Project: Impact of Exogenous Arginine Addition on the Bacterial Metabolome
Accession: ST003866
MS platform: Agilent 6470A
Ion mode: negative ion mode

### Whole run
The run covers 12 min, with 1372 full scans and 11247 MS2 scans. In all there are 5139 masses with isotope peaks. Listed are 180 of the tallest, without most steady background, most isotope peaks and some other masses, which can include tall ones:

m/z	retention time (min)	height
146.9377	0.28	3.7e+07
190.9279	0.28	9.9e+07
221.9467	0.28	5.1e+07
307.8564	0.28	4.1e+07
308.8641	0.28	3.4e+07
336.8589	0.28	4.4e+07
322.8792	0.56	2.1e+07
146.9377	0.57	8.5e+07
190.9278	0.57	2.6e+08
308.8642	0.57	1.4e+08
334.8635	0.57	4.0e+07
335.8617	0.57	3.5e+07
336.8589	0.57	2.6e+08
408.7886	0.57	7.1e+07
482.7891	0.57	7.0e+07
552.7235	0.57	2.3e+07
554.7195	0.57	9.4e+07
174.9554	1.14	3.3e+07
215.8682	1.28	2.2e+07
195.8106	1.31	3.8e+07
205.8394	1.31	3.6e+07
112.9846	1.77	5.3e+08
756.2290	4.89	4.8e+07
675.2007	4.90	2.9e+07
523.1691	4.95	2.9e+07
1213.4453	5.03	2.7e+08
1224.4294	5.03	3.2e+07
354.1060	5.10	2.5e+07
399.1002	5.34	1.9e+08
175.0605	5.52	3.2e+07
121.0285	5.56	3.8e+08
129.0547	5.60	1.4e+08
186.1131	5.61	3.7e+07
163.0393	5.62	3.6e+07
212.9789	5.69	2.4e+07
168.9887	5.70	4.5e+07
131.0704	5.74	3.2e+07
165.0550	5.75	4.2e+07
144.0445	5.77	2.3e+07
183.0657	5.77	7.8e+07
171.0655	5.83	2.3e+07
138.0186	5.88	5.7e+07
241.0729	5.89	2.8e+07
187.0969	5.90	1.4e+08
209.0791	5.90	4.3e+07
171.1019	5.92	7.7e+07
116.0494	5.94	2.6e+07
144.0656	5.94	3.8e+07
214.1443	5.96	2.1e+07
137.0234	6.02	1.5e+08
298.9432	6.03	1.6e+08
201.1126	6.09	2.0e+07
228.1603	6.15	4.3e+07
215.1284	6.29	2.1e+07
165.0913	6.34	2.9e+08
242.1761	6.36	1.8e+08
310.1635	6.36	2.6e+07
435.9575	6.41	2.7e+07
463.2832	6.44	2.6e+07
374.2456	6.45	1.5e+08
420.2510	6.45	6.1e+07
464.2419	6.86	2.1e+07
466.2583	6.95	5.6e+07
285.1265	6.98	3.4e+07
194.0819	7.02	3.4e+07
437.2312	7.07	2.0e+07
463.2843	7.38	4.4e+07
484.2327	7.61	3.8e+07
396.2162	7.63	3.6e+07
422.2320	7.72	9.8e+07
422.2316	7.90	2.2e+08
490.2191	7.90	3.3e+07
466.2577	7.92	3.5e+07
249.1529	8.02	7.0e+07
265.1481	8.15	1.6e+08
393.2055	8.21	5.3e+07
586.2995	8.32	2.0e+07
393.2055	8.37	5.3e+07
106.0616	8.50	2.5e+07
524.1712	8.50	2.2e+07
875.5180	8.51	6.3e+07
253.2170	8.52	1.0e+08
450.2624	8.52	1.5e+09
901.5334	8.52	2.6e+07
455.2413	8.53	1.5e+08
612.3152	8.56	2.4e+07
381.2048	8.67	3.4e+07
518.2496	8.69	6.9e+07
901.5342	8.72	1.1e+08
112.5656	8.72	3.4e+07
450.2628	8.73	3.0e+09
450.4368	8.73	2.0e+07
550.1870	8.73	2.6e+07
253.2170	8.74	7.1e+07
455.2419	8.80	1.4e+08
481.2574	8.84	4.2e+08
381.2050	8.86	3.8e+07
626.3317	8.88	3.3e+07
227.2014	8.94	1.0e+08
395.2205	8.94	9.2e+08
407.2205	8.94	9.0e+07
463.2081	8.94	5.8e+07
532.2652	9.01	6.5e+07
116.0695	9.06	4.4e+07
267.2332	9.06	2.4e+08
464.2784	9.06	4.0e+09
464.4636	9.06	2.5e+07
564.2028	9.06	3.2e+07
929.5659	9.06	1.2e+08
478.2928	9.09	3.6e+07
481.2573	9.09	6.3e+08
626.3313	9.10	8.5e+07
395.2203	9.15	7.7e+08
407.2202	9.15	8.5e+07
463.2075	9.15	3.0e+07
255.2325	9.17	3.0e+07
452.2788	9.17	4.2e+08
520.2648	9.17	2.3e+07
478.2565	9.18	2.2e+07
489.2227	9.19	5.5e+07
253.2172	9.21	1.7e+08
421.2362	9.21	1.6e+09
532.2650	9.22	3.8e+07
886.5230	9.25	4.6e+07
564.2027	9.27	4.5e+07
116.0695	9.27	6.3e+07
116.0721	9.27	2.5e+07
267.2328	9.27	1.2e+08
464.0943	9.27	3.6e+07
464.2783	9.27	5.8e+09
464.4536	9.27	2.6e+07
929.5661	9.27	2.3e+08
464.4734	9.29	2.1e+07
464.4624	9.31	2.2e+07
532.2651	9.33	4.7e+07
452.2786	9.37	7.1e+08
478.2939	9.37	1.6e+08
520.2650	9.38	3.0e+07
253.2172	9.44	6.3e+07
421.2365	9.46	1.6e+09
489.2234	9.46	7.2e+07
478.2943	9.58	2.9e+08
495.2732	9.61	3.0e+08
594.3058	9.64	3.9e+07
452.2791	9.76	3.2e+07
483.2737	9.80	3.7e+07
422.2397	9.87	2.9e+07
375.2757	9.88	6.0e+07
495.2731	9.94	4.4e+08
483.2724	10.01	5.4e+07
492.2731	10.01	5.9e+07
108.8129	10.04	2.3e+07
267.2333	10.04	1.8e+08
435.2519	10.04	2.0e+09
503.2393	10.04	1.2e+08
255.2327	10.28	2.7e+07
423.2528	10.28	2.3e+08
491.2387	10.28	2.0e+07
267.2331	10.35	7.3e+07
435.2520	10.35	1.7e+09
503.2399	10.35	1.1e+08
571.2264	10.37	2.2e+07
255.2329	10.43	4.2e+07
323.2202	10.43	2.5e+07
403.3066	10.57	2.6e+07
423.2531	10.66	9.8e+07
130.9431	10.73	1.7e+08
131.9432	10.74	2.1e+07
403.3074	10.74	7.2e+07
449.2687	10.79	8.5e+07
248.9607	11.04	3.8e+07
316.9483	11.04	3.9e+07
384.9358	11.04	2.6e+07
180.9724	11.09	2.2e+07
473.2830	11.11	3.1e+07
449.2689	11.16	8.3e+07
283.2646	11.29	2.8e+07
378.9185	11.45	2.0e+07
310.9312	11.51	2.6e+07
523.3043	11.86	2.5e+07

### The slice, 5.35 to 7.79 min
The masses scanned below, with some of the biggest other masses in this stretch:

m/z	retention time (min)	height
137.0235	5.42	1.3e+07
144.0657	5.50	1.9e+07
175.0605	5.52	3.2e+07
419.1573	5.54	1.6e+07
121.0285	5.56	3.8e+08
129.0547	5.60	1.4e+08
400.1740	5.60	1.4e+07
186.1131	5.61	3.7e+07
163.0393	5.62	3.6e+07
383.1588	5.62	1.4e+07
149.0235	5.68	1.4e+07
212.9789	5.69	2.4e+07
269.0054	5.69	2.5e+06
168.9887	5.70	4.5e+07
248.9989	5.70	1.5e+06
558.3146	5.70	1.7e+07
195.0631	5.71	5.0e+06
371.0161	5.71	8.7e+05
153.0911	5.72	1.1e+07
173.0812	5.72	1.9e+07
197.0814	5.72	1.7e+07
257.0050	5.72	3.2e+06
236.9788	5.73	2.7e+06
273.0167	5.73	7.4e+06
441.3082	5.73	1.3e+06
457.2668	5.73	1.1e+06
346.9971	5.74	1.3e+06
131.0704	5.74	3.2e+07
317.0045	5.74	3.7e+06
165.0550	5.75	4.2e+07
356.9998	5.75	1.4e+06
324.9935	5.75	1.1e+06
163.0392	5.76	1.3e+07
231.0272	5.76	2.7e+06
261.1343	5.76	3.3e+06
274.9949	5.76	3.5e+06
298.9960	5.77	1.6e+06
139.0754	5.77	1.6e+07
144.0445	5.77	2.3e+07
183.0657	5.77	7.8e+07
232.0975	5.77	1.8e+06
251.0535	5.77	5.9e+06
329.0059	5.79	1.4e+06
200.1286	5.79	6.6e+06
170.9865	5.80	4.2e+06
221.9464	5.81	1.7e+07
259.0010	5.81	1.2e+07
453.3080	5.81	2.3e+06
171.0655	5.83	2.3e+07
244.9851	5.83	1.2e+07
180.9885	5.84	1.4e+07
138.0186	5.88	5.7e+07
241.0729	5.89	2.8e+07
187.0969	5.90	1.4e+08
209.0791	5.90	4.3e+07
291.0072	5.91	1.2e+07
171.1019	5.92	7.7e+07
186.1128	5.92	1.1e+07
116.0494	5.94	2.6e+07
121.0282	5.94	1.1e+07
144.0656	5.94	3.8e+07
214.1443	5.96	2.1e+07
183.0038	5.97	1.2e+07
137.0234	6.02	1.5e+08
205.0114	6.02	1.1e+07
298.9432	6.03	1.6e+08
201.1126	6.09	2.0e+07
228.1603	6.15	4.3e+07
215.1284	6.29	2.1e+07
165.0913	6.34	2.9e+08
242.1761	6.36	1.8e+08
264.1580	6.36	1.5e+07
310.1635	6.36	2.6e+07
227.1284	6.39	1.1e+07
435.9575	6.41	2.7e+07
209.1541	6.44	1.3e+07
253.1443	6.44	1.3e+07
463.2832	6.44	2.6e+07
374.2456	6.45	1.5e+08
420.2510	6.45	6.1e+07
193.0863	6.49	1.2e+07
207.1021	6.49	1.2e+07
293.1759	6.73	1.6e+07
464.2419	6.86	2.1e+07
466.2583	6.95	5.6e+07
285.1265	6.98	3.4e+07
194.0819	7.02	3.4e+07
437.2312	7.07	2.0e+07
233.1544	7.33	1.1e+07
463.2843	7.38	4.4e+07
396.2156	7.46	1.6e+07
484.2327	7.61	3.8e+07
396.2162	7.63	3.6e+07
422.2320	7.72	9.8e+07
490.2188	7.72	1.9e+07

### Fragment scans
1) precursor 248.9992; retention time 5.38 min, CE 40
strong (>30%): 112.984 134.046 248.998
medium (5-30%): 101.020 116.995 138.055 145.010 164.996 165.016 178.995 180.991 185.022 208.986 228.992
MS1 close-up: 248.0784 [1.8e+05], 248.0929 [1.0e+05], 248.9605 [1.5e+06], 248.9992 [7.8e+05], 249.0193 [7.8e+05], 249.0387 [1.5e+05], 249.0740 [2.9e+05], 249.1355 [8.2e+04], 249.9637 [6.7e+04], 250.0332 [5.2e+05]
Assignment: Tentative composition C7H3F6O3-. Confidence 0.72. The spectrum may be mixed.
Annotated peaks: 248.998: C7H3F6O3- (precursor); 228.992: C7H2F5O3- (loss of HF); 178.995: C6H2F3O3- (loss of CHF3); 116.995: C5F3-; 112.984: C2F3O2-; 101.020: C5H3F2-

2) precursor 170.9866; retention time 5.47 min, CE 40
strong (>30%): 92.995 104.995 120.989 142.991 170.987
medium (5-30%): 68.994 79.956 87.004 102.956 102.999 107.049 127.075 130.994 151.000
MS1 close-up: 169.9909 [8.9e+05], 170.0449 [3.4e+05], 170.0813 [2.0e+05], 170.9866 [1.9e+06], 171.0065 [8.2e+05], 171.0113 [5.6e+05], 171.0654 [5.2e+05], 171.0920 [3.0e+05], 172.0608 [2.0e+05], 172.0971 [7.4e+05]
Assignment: Tentative composition C5F5O-. Confidence 0.82. The spectrum may be mixed.
Annotated peaks: 170.987: C5F5O- (precursor); 142.991: C4F5- (loss of CO); 120.989: C4F3O- (loss of CF2); 104.995: C4F3- (loss of CF2O); 92.995: C3F3- (loss of C2F2O)
Structure candidates for C5HF5O [M-H]-, most likely first: 3,4,4,5,5-pentafluorocyclopent-2-en-1-one, O=C1C=C(F)C(F)(F)C1(F)F: 0.07; 2,3,4,5,6-pentafluoro-2H-pyran, FC1=C(F)C(F)=C(F)C(F)O1: 0.04; O=C1C(F)=CC(F)(F)C1(F)F (in silico): 0.04; none of these: 0.85

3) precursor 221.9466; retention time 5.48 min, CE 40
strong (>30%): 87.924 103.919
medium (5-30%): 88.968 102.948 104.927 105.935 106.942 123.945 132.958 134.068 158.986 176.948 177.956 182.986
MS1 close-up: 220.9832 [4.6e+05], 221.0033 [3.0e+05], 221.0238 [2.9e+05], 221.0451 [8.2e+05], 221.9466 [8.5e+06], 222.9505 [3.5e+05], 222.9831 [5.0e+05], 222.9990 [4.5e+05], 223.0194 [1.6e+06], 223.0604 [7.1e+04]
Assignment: Reads as inorganic or metal-containing ion. Confidence 0.80.

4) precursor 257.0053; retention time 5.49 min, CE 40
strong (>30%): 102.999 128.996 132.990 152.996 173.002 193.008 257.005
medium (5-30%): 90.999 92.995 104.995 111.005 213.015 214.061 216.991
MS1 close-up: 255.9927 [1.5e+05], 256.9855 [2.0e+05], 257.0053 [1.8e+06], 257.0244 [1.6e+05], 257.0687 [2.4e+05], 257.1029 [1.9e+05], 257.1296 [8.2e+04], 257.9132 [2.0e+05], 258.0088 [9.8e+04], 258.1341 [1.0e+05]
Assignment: Tentative composition C6H4F7O3-. Confidence 0.75.
Annotated peaks: 257.005: C6H4F7O3- (precursor); 213.015: C5H4F7O- (loss of CO2); 193.008: C5H3F6O- (loss of CHFO2); 173.002: C5H2F5O- (loss of CH2F2O2); 152.996: C5HF4O-; 132.990: C5F3O-; 104.995: C4F3-; 102.999: C4HF2O-; 92.995: C3F3-

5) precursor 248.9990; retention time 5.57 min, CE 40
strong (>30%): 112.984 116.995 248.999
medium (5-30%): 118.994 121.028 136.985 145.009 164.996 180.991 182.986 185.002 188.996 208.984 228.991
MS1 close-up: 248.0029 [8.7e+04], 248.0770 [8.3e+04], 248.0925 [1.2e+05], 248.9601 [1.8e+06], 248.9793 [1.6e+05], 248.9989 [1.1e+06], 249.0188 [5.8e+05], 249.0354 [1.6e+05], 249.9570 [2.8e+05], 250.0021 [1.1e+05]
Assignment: Tentative composition C7H3F6O3-. This scan alone may not settle the call. Confidence 0.71. The spectrum may be mixed.
Annotated peaks: 248.999: C7H3F6O3- (precursor); 228.991: C7H2F5O3- (loss of HF); 188.996: C5H2F5O2- (loss of C2HFO); 185.002: C6H2F5O- (loss of CHFO2); 182.986: C6F5O- (loss of CH3FO2); 180.991: C6HF4O2- (loss of CH2F2O); 164.996: C6HF4O- (loss of CH2F2O2); 136.985: C4F3O2-; 118.994: C4HF2O2-; 116.995: C5F3-; 112.984: C2F3O2-

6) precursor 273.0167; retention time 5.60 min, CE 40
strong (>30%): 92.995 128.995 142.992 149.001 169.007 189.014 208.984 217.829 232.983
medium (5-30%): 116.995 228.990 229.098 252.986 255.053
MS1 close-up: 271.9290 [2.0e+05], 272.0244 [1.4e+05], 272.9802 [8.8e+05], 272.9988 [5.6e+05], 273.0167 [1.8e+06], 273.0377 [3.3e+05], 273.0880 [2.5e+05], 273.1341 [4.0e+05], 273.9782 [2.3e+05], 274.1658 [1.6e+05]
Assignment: Formula: undetermined. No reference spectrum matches. The spectrum may be mixed.

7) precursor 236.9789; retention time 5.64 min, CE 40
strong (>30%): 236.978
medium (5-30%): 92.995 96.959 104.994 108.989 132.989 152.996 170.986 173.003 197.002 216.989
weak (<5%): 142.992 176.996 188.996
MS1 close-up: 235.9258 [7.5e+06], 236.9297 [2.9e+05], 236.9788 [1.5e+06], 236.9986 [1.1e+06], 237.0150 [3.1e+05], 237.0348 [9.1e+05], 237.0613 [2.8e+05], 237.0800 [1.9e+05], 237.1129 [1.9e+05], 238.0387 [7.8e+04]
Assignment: Tentative composition C6F7O2-. Another ion of the same compound would help confirm this. The spectrum may be mixed.

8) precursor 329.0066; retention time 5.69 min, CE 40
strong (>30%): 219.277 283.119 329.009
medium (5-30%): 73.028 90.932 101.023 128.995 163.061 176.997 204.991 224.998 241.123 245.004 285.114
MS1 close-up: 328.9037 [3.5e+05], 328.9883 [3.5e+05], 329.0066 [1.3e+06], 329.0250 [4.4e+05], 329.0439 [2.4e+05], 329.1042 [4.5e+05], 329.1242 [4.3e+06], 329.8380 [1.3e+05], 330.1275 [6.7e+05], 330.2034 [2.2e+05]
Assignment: Formula: undetermined. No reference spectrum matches. The spectrum may be mixed.

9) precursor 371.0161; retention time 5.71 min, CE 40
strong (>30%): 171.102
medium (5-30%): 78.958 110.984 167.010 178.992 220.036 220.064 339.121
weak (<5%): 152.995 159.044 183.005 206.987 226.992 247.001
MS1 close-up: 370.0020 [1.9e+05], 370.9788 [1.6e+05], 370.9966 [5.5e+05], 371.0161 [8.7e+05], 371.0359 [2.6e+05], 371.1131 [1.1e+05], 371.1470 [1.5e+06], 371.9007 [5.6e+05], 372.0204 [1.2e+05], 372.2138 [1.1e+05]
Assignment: Candidate ion formulas, none certain: C16H16ClO4S2-, score 0.17. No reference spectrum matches. The spectrum may be mixed.

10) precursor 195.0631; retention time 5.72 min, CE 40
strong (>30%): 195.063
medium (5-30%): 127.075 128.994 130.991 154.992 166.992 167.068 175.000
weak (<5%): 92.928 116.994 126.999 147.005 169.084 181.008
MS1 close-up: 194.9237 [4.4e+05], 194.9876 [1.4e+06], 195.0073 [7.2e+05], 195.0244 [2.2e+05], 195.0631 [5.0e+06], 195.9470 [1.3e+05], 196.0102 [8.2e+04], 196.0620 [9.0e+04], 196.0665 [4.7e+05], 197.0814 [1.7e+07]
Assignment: Precursor loses CO to 167.068, C5H8 to 126.999. Formula: undetermined. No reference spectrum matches.

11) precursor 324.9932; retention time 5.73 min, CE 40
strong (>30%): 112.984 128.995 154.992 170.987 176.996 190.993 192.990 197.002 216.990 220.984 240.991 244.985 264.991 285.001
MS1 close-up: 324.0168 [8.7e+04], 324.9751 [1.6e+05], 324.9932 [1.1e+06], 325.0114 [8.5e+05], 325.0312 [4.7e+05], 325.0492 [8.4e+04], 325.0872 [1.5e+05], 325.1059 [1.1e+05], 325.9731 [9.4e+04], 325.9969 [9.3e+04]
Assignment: Tentative composition C7H5F7NaO5-. Another ion of the same compound would help confirm this. Confidence 0.72. The spectrum may be mixed.
Annotated peaks: 244.985: C5H3F5NaO4- (loss of C2H2F2O); 216.990: C4H3F5NaO3-; 197.002: C4H3F6O2-; 190.993: C5HF6O-

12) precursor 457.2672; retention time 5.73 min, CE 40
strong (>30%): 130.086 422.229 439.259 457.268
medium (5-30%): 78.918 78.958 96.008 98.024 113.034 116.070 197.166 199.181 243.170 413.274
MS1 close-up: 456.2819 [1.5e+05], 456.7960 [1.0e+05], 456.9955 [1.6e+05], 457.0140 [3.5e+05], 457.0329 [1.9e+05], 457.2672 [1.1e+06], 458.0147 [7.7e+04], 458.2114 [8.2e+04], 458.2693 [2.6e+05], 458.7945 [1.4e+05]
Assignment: Precursor loses H2O + NH3 to 422.229, CO2 to 413.274. Formula: undetermined. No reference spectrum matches.

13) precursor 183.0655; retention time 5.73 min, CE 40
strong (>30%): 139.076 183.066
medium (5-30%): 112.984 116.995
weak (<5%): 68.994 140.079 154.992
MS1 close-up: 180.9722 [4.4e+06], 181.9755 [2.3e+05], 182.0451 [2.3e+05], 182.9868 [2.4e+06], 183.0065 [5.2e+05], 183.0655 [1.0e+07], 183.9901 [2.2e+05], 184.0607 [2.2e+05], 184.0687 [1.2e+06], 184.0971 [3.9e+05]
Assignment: Tentative composition C9H11O4-. Another ion of the same compound would help confirm this. Confidence 0.62.
Annotated peaks: 183.066: C9H11O4- (precursor); 139.076: C8H11O2- (loss of CO2)

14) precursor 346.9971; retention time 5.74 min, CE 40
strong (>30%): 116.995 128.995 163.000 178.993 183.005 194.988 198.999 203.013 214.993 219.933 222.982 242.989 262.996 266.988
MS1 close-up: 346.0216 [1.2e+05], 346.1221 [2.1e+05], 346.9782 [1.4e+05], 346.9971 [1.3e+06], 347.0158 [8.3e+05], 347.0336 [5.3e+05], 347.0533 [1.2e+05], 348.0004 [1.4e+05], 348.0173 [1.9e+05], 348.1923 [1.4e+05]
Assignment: Candidate ion formulas, none certain: C8H11BrF3N4O3-, score 1.00. Assuming C8H11BrF3N4O3-: peaks explained: 262.996 C4H10BrF2N4O2-, 222.982 C4H8BrN4O2-, 163.000 C6H2F3O2-, 116.995 C5F3-. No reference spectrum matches. The spectrum may be mixed.

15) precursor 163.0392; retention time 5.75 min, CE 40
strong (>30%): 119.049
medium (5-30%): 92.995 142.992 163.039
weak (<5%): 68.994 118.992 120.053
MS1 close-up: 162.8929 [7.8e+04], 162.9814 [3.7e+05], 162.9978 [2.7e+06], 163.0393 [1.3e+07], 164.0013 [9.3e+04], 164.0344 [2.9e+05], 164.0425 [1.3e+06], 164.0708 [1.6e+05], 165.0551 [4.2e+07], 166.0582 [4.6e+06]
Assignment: Ion C9H7O3-, likely [M-H]- of C9H8O3; structure open. Confidence 0.99.
Annotated peaks: 163.039: C9H7O3- (precursor); 119.049: C8H7O- (loss of CO2)
Structure candidates for C9H8O3 [M-H]-, most likely first: 3-hydroxycinnamic acid, O=C(O)C=Cc1cccc(O)c1: 0.07; 4-Acetylbenzoic acid, CC(=O)c1ccc(C(=O)O)cc1: 0.05; 3-oxo-3-phenylpropionic acid, O=C(O)CC(=O)c1ccccc1: 0.05; p-coumaric acid, O=C(O)C=Cc1ccc(O)cc1: 0.04; none of these: 0.79

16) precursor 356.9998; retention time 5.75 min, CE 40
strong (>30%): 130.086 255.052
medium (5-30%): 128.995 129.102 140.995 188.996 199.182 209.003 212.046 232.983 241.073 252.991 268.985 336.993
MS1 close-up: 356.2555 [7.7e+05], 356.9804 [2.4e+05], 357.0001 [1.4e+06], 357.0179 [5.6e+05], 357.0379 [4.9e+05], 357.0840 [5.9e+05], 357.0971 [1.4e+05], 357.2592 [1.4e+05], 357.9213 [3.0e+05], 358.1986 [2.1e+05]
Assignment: Formula: undetermined. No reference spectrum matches. The spectrum may be mixed.

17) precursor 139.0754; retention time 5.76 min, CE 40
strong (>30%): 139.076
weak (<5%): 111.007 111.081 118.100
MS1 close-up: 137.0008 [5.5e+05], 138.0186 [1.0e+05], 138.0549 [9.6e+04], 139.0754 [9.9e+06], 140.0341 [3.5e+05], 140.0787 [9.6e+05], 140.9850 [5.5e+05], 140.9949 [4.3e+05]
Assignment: Appears at about the same time as scan 13, whose fragments include this mass, so it may be a piece formed before the scan. Going by this scan only: Tentative composition C8H11O2-. Another ion of the same compound would help confirm this.

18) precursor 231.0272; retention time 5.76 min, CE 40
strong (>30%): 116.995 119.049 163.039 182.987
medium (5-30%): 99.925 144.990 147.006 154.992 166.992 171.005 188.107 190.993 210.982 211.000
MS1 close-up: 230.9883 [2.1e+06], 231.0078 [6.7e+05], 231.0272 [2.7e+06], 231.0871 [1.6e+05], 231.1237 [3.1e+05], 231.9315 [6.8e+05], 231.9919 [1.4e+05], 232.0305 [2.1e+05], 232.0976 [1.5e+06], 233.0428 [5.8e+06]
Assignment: Comes out with scan 15, and the two masses fit one molecule, C9H8O3, as [M-H]- there and [M-H+HCOONa]- here. The ion is then C10H8NaO5-.
Annotated peaks: 163.039: C9H7O3- (loss of CHNaO2); 147.006: C6H4NaO3- (loss of C4H4O2); 119.049: C8H7O-

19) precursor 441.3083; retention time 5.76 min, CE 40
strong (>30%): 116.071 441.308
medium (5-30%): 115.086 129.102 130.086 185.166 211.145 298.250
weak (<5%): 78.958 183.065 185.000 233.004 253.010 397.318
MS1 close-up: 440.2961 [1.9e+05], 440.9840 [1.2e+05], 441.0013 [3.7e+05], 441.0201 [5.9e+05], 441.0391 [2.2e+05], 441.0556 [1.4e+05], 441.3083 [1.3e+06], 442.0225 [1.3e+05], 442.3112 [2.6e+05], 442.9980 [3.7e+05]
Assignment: Ion C22H41N4O5-, likely [M-H]- of C22H42N4O5; structure open. Confidence 0.96.
Annotated peaks: 441.308: C22H41N4O5- (precursor); 397.318: C21H41N4O3- (loss of CO2); 211.145: C11H19N2O2-; 185.166: C10H21N2O-; 183.065: C9H11O4-; 130.086: C6H12NO2-; 129.102: C6H13N2O-; 116.071: C5H10NO2-; 115.086: C5H11N2O-

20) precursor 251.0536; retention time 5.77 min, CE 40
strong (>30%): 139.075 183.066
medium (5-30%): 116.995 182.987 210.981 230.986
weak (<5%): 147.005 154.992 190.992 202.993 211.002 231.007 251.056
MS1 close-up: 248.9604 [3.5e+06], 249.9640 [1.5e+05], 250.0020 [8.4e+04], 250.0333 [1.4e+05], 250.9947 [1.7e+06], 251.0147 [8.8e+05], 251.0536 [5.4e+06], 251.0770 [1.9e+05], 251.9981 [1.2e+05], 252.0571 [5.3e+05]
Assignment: Composition C10H12NaO6-; not identified further. Another ion of the same compound would help confirm this. Confidence 0.98.
Annotated peaks: 183.066: C9H11O4- (loss of CHNaO2); 139.075: C8H11O2-

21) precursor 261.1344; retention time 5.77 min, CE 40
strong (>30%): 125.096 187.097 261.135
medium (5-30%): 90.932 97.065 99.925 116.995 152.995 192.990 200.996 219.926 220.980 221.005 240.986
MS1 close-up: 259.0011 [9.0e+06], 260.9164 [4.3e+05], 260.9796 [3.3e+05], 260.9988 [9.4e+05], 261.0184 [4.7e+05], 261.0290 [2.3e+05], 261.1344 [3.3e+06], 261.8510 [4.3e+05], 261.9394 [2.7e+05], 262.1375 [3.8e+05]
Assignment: Composition C12H21O6-; not identified further. Confidence 1.00.
Annotated peaks: 261.135: C12H21O6- (precursor); 187.097: C9H15O4- (loss of C3H6O2); 125.096: C8H13O-; 97.065: C6H9O-

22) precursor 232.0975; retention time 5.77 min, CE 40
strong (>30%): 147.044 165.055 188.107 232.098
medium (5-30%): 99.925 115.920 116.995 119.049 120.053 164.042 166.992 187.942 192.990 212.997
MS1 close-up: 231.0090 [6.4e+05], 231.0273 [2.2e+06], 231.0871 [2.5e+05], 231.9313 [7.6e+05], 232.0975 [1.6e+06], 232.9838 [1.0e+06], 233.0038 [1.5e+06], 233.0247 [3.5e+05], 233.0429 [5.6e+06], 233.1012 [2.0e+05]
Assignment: Ion C13H14NO3-, likely [M-H]- of C13H15NO3; structure open. Confidence 0.90.
Annotated peaks: 232.098: C13H14NO3- (precursor); 188.107: C12H14NO- (loss of CO2); 165.055: C9H9O3- (loss of C4H5N); 147.044: C9H7O2- (loss of C4H7NO); 119.049: C8H7O-

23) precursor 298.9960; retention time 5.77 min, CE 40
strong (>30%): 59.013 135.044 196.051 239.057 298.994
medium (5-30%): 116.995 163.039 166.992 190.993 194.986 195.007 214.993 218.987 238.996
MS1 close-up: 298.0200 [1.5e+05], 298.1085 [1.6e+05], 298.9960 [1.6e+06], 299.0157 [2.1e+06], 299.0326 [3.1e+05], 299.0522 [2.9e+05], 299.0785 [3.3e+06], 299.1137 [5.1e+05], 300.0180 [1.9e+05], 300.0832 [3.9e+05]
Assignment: Formula: undetermined. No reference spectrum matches. The spectrum may be mixed.

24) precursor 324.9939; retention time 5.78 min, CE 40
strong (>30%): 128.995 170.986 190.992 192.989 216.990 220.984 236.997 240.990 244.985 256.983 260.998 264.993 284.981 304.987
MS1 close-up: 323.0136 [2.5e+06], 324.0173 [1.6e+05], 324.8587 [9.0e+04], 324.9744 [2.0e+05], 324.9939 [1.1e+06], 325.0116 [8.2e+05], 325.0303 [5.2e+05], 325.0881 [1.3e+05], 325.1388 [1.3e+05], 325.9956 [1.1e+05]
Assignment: Tentative composition C7H5F7NaO5-. Another ion of the same compound would help confirm this. Confidence 0.53. The spectrum may be mixed.
Annotated peaks: 260.998: C5H4F7O4- (loss of C2HNaO); 256.983: C6H3F5NaO4- (loss of CH2F2O); 244.985: C5H3F5NaO4- (loss of C2H2F2O); 240.990: C6H3F5NaO3- (loss of CH2F2O2); 236.997: C6H3F6O3- (loss of CH2FNaO2); 190.992: C5HF6O-

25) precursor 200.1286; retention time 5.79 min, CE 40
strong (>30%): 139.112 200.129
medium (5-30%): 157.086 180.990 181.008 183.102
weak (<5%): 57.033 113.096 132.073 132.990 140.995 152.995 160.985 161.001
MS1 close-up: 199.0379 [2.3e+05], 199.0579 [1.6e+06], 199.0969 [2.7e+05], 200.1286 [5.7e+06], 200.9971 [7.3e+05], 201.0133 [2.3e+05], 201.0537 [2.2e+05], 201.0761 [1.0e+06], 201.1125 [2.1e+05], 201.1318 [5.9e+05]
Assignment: Ion C10H18NO3-, likely [M-H]- of C10H19NO3; structure open. Confidence 0.71.
Annotated peaks: 200.129: C10H18NO3- (precursor); 183.102: C10H15O3- (loss of NH3); 157.086: C8H13O3- (loss of C2H5N); 139.112: C9H15O- (loss of CH3NO2); 113.096: C7H13O- (loss of C3H5NO2); 57.033: C3H5O-
Structure candidates for C10H19NO3 [M-H]-, most likely first: 10-amino-10-oxodecanoic acid, NC(=O)CCCCCCCCC(=O)O: 0.18; none of these: 0.82

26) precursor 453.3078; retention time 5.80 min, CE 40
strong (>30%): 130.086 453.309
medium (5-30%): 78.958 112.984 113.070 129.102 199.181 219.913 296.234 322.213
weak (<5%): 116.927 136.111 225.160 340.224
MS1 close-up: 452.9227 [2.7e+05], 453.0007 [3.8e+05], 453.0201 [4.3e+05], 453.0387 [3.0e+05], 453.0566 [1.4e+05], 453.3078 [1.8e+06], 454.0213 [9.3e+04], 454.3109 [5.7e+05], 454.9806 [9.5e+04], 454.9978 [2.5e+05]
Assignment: Composition C23H41N4O5-; not identified further. Confidence 1.00.
Annotated peaks: 453.309: C23H41N4O5- (precursor); 225.160: C12H21N2O2-; 199.181: C11H23N2O-; 136.111: C9H14N-; 130.086: C6H12NO2-; 129.102: C6H13N2O-

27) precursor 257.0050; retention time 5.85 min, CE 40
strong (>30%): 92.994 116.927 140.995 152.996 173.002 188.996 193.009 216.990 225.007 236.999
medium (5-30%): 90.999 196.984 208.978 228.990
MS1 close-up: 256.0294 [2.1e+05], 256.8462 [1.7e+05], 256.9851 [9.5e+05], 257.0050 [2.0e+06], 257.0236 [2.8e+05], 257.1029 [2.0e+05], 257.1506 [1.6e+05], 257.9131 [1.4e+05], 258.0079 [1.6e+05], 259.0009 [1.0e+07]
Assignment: Formula: undetermined. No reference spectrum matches.

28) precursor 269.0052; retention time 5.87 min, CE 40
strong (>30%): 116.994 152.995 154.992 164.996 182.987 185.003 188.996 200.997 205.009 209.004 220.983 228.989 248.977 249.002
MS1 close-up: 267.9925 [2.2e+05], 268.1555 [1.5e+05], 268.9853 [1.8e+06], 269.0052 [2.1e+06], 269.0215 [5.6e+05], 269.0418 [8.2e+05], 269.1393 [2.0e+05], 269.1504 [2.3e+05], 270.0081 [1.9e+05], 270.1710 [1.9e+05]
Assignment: Tentative composition C7H4F7O3-. This scan alone may not settle the call. Confidence 0.89. The spectrum may be mixed.
Annotated peaks: 220.983: C6F7O- (loss of CH4O2); 209.004: C5H3F6O2- (loss of C2HFO); 205.009: C6H3F6O- (loss of CHFO2); 188.996: C5H2F5O2- (loss of C2H2F2O); 154.992: C5F5-; 152.995: C5HF4O-; 116.994: C5F3-

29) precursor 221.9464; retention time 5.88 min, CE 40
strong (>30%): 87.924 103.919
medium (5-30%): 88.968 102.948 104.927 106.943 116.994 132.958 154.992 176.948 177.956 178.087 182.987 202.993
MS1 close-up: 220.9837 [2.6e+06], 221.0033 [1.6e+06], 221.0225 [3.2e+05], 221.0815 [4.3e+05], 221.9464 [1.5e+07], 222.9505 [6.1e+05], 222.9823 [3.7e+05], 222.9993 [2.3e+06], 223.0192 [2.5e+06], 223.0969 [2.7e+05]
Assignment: Reads as inorganic or metal-containing ion. Confidence 0.80.

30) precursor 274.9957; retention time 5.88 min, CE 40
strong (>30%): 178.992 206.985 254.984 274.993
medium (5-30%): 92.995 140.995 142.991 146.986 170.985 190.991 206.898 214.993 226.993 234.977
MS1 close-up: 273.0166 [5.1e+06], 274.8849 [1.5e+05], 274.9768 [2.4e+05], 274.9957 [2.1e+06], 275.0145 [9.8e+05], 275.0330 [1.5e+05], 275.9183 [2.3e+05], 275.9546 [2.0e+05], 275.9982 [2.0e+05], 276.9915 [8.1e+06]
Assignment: Tentative composition C9H2F7O2-.

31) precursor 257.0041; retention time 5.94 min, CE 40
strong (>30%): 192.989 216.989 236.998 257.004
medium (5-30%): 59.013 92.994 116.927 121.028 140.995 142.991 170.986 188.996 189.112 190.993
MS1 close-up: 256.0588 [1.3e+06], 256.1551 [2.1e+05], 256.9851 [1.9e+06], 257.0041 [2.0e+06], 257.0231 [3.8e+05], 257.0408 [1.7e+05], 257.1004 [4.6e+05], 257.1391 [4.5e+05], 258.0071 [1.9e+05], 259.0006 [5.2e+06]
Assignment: Precursor loses HF to 236.998. Formula: undetermined. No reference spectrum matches. The spectrum may be mixed.

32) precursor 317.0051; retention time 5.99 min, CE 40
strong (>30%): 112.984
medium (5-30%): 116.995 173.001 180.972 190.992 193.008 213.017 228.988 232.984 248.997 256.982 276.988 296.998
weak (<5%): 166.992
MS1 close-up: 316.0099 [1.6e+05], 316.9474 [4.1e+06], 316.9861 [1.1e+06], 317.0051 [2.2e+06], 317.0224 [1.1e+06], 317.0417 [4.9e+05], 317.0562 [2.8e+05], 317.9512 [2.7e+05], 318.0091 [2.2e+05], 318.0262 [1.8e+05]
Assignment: Formula: undetermined. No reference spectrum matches. The spectrum may be mixed.

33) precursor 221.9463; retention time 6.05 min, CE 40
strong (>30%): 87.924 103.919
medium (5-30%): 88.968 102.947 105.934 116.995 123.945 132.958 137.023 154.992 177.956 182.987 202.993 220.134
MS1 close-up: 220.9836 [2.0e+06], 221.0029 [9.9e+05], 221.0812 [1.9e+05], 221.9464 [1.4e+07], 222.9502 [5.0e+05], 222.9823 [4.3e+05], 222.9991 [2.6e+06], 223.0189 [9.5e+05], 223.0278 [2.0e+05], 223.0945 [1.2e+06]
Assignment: Reads as inorganic or metal-containing ion. Confidence 0.80.

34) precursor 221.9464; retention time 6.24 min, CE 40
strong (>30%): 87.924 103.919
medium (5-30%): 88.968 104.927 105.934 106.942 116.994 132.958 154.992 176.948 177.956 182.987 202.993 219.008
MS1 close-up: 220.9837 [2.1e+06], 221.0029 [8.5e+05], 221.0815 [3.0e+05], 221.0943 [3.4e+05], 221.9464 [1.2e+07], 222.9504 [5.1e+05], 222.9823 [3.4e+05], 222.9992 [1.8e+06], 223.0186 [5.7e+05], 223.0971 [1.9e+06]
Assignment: Reads as inorganic or metal-containing ion. Confidence 0.80.

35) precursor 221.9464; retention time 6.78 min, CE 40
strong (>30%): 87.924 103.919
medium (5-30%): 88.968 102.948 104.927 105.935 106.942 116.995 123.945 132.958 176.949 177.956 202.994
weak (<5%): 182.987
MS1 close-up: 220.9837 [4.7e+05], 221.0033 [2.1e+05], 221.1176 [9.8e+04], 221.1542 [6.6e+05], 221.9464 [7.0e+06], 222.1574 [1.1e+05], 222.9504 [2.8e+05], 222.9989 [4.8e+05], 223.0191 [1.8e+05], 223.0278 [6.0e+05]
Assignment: Reads as inorganic or metal-containing ion. Confidence 0.80.

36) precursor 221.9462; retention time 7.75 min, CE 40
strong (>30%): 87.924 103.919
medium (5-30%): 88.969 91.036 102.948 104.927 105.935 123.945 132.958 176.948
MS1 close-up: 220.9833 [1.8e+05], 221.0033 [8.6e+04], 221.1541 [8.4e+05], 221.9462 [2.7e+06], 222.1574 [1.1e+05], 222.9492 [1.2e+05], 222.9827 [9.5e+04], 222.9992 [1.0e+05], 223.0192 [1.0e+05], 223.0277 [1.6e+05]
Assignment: Reads as inorganic or metal-containing ion. Confidence 0.80.

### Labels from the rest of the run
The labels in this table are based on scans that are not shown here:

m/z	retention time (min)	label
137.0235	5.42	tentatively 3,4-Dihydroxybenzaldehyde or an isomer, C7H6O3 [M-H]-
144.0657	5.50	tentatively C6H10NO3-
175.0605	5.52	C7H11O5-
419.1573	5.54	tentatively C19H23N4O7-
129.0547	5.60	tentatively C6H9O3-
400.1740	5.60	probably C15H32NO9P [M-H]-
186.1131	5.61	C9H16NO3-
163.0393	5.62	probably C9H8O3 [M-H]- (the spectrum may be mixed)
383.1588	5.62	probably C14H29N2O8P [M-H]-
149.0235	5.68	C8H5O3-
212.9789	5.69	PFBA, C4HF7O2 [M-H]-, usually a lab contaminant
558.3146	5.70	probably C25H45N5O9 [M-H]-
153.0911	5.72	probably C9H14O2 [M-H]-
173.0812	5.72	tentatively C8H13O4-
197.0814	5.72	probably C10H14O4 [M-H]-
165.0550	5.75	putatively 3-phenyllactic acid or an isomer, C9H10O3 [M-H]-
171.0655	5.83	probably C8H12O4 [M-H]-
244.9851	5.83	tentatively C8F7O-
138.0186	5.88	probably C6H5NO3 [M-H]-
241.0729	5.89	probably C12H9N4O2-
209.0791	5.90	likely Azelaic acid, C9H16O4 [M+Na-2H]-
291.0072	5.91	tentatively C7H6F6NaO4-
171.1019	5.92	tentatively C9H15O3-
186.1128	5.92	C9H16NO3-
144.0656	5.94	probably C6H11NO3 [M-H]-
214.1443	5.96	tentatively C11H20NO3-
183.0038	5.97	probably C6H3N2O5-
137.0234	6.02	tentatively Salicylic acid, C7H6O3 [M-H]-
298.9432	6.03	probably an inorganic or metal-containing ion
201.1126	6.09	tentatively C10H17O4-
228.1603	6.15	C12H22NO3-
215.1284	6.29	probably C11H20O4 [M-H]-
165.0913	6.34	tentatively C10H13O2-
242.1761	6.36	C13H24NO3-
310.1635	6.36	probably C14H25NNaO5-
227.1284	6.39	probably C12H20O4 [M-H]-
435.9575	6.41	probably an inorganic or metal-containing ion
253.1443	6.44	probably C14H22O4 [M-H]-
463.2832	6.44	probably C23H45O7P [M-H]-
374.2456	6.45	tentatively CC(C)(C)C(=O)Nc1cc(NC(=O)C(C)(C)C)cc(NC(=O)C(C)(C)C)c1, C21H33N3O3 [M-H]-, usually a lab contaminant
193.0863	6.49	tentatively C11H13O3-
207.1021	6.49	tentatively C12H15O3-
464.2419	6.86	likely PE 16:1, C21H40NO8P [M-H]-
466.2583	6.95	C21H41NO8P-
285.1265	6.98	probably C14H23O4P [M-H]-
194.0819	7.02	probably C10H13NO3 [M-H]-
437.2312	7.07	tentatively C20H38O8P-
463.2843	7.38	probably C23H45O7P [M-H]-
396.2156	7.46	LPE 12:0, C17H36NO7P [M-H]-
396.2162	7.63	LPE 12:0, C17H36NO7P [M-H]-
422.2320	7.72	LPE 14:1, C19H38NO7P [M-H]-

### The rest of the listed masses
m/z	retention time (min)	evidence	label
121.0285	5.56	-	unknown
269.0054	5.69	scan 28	tentatively C7H4F7O3- (the spectrum may be mixed)
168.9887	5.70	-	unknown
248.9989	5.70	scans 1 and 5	tentatively C7H3F6O3- (the spectrum may be mixed)
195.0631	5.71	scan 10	unknown
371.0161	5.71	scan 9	unknown
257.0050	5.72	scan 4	tentatively C6H4F7O3-
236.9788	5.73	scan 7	tentatively C6F7O2- (the spectrum may be mixed)
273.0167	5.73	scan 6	unknown
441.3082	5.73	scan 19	probably C22H42N4O5 [M-H]-
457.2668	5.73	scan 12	unknown
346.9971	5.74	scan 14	unknown
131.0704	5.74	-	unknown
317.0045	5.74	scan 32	unknown
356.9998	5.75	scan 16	unknown
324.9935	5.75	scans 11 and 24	tentatively C7H5F7NaO5- (the spectrum may be mixed)
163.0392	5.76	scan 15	probably C9H8O3 [M-H]-
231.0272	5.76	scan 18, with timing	probably [M-H+HCOONa]- of the molecule that gives 163.0392 (C9H8O3)
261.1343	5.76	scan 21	C12H21O6-
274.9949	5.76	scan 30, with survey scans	probably an isotope peak of 272.9968, and not the ion that its scan alone suggests
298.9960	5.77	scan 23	unknown
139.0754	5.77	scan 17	tentatively C8H11O2-
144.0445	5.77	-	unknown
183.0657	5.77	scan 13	tentatively C9H11O4-
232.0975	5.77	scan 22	probably C13H15NO3 [M-H]-
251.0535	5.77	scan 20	probably C10H12NaO6-
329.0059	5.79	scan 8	unknown
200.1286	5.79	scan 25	probably C10H19NO3 [M-H]-
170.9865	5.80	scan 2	tentatively C5F5O- (the spectrum may be mixed)
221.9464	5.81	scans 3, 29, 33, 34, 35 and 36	probably an inorganic or metal-containing ion
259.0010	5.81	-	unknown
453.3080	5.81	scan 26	C23H41N4O5-
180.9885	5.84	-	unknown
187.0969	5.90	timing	probably [M-H]- of the molecule that gives 209.0791 (likely Azelaic acid)
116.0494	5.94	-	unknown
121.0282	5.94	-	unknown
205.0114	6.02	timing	probably [M-H+HCOONa]- of the molecule that gives 137.0234 (tentatively Salicylic acid)
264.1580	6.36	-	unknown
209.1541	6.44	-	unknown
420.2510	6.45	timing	probably [M+HCOO]- of the molecule that gives 374.2456 (C21H33N3O3), usually a lab contaminant
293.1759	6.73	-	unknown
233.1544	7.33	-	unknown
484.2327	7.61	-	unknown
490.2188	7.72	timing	probably [M-H+HCOONa]- of the molecule that gives 422.2320 (LPE 14:1)

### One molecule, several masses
- At 5.76 min, 2 masses probably come from one molecule, C9H8O3: 163.0392 [M-H]- and 231.0272 [M-H+HCOONa]-.
- At 5.90 min, 2 masses probably come from one molecule, likely Azelaic acid (C9H16O4): 209.0791 [M+Na-2H]- and 187.0969 [M-H]-.
- At 6.02 min, 2 masses probably come from one molecule, tentatively Salicylic acid (C7H6O3): 137.0234 [M-H]- and 205.0114 [M-H+HCOONa]-.
- At 6.45 min, 2 masses probably come from one molecule, tentatively CC(C)(C)C(=O)Nc1cc(NC(=O)C(C)(C)C)cc(NC(=O)C(C)(C)C)c1 (C21H33N3O3), usually a lab contaminant: 374.2456 [M-H]- and 420.2510 [M+HCOO]-.
- At 7.72 min, 2 masses probably come from one molecule, LPE 14:1 (C19H38NO7P): 422.2320 [M-H]- and 490.2188 [M-H+HCOONa]-.